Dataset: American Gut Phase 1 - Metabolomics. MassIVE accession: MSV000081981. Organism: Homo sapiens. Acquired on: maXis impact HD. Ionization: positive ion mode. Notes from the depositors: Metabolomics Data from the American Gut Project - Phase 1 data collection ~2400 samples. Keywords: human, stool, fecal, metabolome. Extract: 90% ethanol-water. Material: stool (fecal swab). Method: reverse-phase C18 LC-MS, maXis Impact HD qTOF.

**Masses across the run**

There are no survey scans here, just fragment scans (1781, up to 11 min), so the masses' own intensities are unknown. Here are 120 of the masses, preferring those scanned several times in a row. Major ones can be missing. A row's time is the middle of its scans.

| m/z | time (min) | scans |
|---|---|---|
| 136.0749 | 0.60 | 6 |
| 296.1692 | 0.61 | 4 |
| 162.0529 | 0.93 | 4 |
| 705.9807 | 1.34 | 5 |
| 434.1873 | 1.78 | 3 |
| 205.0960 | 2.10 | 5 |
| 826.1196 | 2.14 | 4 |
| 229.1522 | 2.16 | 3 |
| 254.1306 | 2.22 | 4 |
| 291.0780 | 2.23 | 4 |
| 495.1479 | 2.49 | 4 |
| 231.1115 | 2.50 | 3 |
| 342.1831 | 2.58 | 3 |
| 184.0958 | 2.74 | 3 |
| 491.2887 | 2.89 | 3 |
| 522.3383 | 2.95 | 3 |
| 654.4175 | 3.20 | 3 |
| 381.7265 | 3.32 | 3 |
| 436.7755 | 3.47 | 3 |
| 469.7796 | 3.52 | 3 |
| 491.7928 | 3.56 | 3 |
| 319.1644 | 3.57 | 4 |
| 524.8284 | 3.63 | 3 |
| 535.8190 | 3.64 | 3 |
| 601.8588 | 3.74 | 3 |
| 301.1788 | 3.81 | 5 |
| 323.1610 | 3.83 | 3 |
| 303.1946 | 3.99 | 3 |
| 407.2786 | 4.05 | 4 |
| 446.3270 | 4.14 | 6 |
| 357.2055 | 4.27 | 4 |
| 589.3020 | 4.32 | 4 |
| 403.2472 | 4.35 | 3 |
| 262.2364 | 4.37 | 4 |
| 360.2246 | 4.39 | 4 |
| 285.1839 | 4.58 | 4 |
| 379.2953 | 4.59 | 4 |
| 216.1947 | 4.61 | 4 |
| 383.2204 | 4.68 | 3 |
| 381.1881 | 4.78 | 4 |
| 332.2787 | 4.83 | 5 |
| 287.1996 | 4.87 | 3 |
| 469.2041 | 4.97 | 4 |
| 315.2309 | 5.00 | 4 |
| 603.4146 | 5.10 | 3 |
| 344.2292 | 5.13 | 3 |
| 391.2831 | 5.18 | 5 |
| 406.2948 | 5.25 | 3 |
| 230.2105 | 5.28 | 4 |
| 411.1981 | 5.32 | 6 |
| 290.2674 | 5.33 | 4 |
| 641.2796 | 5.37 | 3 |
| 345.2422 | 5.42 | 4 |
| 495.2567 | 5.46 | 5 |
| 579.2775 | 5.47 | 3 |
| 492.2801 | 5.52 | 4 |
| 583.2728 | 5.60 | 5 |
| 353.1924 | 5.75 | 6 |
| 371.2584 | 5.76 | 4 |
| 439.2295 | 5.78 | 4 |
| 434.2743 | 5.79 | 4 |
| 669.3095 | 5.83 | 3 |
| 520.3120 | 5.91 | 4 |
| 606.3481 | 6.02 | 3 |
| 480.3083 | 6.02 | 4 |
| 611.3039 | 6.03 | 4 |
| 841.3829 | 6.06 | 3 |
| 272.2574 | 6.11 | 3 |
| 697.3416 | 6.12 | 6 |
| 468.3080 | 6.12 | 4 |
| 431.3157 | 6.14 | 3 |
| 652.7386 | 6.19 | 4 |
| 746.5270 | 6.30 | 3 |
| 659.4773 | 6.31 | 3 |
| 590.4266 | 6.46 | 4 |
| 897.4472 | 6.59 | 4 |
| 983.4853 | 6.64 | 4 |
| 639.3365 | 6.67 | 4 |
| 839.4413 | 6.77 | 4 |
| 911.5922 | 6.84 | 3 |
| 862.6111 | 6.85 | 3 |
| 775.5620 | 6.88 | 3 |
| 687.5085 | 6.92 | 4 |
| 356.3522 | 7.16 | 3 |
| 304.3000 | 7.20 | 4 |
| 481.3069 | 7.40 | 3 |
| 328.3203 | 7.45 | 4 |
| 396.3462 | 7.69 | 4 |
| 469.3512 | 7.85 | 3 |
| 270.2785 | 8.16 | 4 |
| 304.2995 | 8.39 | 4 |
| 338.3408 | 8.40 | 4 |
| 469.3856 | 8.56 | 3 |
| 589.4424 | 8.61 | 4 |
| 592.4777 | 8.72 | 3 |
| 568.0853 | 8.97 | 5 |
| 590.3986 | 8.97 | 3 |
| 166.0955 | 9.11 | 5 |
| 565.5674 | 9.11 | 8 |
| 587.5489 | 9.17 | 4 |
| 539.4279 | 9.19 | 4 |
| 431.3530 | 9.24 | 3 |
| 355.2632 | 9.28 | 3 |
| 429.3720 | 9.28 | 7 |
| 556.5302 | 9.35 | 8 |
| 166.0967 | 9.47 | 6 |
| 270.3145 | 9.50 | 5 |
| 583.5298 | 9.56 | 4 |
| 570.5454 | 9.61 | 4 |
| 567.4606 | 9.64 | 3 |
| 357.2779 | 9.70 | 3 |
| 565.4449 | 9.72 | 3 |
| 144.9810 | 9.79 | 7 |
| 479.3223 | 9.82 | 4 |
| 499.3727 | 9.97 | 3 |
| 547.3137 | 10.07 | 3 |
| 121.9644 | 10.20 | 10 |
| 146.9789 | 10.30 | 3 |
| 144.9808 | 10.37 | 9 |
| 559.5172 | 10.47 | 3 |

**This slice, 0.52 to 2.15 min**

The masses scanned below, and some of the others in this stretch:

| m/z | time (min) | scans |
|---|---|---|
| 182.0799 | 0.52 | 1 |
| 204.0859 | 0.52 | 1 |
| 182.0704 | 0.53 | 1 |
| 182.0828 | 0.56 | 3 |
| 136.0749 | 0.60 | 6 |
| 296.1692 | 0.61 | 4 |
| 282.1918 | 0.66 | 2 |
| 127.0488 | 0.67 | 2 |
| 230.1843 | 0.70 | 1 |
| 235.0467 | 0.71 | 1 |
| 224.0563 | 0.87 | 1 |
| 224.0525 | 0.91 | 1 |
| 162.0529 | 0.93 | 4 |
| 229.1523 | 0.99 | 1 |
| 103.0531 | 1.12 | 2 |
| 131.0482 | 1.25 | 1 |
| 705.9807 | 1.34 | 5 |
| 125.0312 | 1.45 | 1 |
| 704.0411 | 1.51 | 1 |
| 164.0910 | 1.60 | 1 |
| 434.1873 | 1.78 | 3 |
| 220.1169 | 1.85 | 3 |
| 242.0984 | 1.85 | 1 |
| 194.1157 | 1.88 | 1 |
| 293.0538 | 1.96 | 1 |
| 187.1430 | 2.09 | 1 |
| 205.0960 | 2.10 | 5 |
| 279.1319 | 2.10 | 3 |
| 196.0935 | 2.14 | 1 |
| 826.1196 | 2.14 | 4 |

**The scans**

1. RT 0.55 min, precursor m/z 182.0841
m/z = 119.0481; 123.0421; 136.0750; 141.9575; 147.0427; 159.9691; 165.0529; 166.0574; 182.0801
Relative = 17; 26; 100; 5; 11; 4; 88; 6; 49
Best ion formula, uncertain: C6H16NO3S+. Another ion of the same compound would help confirm this.

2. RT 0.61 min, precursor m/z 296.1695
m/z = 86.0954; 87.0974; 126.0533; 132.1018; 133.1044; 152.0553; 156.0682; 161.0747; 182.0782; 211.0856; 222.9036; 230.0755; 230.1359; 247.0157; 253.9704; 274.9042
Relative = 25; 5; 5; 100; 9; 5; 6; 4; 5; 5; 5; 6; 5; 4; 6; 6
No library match. Formula candidates: C12H26NO7+, score 0.34. By mass alone: 132.1018 C6H14NO2+, 86.0954 C5H12N+. Often a marker: 86.0954 (leucine or isoleucine immonium); isomers are possible.

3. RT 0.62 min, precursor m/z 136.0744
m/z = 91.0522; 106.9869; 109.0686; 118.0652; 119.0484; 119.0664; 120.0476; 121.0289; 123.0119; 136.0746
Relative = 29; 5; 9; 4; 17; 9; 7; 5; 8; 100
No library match. No confident formula. Mass differences fit NH3 to 119.0484, CH3NO to 91.0522. By mass alone: 118.0652 C8H8N+.

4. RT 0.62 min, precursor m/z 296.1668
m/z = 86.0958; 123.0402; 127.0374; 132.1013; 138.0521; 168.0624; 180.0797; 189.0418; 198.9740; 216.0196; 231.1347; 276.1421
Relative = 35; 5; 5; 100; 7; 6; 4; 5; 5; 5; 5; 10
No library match. Formula candidates: C16H26NO2S+, score 0.11. By mass alone: 132.1013 C6H14NO2+, 86.0958 C5H12N+. Often a marker: 86.0958 (leucine or isoleucine immonium); isomers are possible.

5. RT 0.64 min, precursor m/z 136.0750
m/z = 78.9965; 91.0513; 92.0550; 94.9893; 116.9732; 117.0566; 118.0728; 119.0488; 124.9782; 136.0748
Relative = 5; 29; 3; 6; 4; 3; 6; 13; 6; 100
Composition C8H10NO+; not identified further. This scan alone may not settle the call.

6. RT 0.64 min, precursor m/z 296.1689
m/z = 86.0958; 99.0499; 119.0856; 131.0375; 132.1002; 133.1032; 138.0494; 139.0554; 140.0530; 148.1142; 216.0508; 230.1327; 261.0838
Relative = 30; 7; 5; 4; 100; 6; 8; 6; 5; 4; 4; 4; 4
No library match. Formula candidates: C16H26NO2S+, score 0.15. By mass alone: 119.0856 C9H11+, 86.0958 C5H12N+. Often a marker: 86.0958 (leucine or isoleucine immonium); isomers are possible.

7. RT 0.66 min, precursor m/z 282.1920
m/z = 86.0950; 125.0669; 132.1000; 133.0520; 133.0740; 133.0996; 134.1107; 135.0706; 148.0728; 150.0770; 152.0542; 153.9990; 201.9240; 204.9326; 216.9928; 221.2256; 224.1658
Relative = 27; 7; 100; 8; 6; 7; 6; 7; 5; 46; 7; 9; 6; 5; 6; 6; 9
Best ion formula, uncertain: C12H28NO6+. This scan alone may not settle the call.

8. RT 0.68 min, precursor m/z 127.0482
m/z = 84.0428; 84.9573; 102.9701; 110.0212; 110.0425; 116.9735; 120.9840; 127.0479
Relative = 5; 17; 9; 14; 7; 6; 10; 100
Reads as inorganic or metal-containing ion. This scan alone may not settle the call.

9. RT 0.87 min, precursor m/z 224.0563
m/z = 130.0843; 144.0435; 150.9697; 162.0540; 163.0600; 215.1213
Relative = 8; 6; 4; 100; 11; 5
Ion C10H10NO5+, likely [M+H]+ of C10H9NO5; structure open. This scan alone may not settle the call.
Possible structures for C10H9NO5 [M+H]+ (probability): 2,3-dihydro-3,5-dihydroxy-2-oxo-3-indoleacetic acid, O=C(O)CC1(O)C(=O)Nc2ccc(O)cc21: 36%; CC1(OC(=O)O)CC2=CC(=O)C(=O)C=C2N1: 4%; 4,6-dihydroxy-2-oxo-1,3-dihydroquinoline-4-carboxylic acid, O=C1CC(O)(C(=O)O)c2cc(O)ccc2N1: 3%; something else: 57%
Fragment ions: 144.0435 C9H6NO+ loss of CH4O4; 162.0540 C9H8NO2+ loss of CH2O3

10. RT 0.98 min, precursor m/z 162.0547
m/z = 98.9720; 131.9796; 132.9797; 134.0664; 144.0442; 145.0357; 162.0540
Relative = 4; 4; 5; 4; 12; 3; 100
Ion C9H8NO2+, likely [M+H]+ of C9H7NO2; structure open.

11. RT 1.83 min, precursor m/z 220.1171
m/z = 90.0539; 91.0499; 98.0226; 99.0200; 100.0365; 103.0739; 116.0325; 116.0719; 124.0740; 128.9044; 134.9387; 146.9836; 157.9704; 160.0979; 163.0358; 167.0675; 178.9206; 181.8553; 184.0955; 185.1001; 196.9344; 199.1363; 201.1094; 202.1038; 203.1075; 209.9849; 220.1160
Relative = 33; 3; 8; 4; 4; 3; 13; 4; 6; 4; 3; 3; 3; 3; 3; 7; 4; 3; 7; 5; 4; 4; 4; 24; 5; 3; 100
Composition C9H18NO5+; not identified further. This scan alone may not settle the call.

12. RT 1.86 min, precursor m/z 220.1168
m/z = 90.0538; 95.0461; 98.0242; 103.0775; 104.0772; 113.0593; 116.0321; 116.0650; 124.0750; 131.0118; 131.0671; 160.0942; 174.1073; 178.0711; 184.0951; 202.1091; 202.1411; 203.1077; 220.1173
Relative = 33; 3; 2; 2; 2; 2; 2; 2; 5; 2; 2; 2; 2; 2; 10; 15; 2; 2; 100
Likely pantothenic acid, CC(C)(CO)C(O)C(=O)NCCC(=O)O (C9H17NO5, [M+H]+). This scan alone may not settle the call.
Possible structures for C9H17NO5 [M+H]+ (probability): pantothenic acid, CC(C)(CO)C(O)C(=O)NCCC(=O)O: 84%; something else: 16%
Fragment ions: 90.0538 C3H8NO2+ loss of C6H10O3; 113.0593 C6H9O2+ loss of C3H9NO3; 124.0750 C7H10NO+; 178.0711 C6H12NO5+ loss of C3H6; 184.0951 C9H14NO3+ loss of 2 H2O; 220.1173 C9H18NO5+ precursor

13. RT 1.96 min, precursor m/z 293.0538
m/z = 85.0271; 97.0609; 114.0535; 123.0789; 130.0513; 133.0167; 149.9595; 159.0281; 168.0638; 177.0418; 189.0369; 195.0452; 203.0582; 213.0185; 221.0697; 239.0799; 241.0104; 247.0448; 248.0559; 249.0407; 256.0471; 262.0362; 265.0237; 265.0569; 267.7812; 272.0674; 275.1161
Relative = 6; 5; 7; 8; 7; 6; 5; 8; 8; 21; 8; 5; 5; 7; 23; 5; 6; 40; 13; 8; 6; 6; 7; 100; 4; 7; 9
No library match. No confident formula. Mass differences fit CO to 265.0569. By mass alone: 114.0535 C5H8NO2+, 85.0271 C4H5O2+.

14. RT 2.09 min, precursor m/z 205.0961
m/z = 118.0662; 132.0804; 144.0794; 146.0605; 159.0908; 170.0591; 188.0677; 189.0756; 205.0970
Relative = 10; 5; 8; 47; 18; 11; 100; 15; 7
Composition C11H13N2O2+; not identified further. This scan alone may not settle the call.

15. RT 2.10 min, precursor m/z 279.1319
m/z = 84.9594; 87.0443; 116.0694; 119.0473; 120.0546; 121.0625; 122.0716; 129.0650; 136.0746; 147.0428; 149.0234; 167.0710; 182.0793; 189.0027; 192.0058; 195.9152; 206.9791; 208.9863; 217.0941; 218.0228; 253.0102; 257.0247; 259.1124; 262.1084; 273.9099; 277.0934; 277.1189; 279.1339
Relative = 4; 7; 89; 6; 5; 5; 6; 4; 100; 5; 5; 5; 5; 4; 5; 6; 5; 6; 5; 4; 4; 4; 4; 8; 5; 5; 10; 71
Tentatively tyrosyl-proline, NC(Cc1ccc(O)cc1)C(=O)N1CCCC1C(=O)O or a related isomer (C14H18N2O4, [M+H]+). This scan alone may not settle the call.
Possible structures for C14H18N2O4 [M+H]+ (probability): tyrosyl-proline, NC(Cc1ccc(O)cc1)C(=O)N1CCCC1C(=O)O: 31%; something else: 69%
Fragment ions: 87.0443 C4H7O2+ loss of C10H12N2O2; 116.0694 C5H10NO2+ loss of C9H9NO2; 129.0650 C5H9N2O2+ loss of C9H10O2; 136.0746 C8H10NO+ loss of C6H9NO3; 147.0428 C9H7O2+ loss of C5H12N2O2; 149.0234 C8H5O3+ loss of C6H14N2O; 182.0793 C9H12NO3+ loss of C5H7NO; 279.1339 C14H19N2O4+ precursor

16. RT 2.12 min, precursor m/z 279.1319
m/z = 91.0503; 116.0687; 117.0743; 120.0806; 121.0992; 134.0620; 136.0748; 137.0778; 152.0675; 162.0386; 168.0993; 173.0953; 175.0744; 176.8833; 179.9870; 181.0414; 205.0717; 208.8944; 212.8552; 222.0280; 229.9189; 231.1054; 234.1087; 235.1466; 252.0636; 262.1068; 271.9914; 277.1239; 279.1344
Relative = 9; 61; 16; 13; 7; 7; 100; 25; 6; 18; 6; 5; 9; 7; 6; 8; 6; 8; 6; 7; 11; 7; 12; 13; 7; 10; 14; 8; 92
Best ion formula, uncertain: C14H19N2O4+. This scan alone may not settle the call.

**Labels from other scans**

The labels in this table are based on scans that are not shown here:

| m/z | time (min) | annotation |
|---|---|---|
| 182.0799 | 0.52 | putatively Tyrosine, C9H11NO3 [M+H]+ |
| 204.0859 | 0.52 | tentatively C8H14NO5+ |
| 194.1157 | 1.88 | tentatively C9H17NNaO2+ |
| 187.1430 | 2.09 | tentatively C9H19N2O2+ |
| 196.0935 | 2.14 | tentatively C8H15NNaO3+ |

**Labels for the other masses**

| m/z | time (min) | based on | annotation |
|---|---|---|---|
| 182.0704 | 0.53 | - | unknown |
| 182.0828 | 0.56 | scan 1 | tentatively C6H16NO3S+ |
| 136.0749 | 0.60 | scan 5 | probably C8H10NO+ |
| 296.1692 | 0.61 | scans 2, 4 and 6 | unknown |
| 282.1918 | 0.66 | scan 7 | tentatively C12H28NO6+ |
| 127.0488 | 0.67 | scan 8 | probably an inorganic or metal-containing ion |
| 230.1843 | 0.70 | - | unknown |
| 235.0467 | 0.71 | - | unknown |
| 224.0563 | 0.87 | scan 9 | probably C10H9NO5 [M+H]+ |
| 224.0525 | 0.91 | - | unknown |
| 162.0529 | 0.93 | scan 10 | probably C9H7NO2 [M+H]+ |
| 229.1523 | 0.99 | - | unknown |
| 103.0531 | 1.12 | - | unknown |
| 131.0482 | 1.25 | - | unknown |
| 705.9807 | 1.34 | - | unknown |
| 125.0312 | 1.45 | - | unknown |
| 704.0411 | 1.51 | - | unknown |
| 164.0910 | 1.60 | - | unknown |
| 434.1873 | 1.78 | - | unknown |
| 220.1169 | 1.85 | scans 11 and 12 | likely pantothenic acid, C9H17NO5 [M+H]+ |
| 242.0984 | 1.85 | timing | probably [M+Na]+ of the molecule that gives 220.1169 (likely pantothenic acid) |
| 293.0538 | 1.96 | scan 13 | unknown |
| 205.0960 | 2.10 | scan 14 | probably C11H13N2O2+ |
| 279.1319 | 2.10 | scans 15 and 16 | tentatively tyrosyl-proline or an isomer, C14H18N2O4 [M+H]+ |
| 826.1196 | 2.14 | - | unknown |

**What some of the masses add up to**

- At 1.85 min, 2 masses probably come from one molecule, likely pantothenic acid (C9H17NO5): 220.1169 [M+H]+ and 242.0984 [M+Na]+.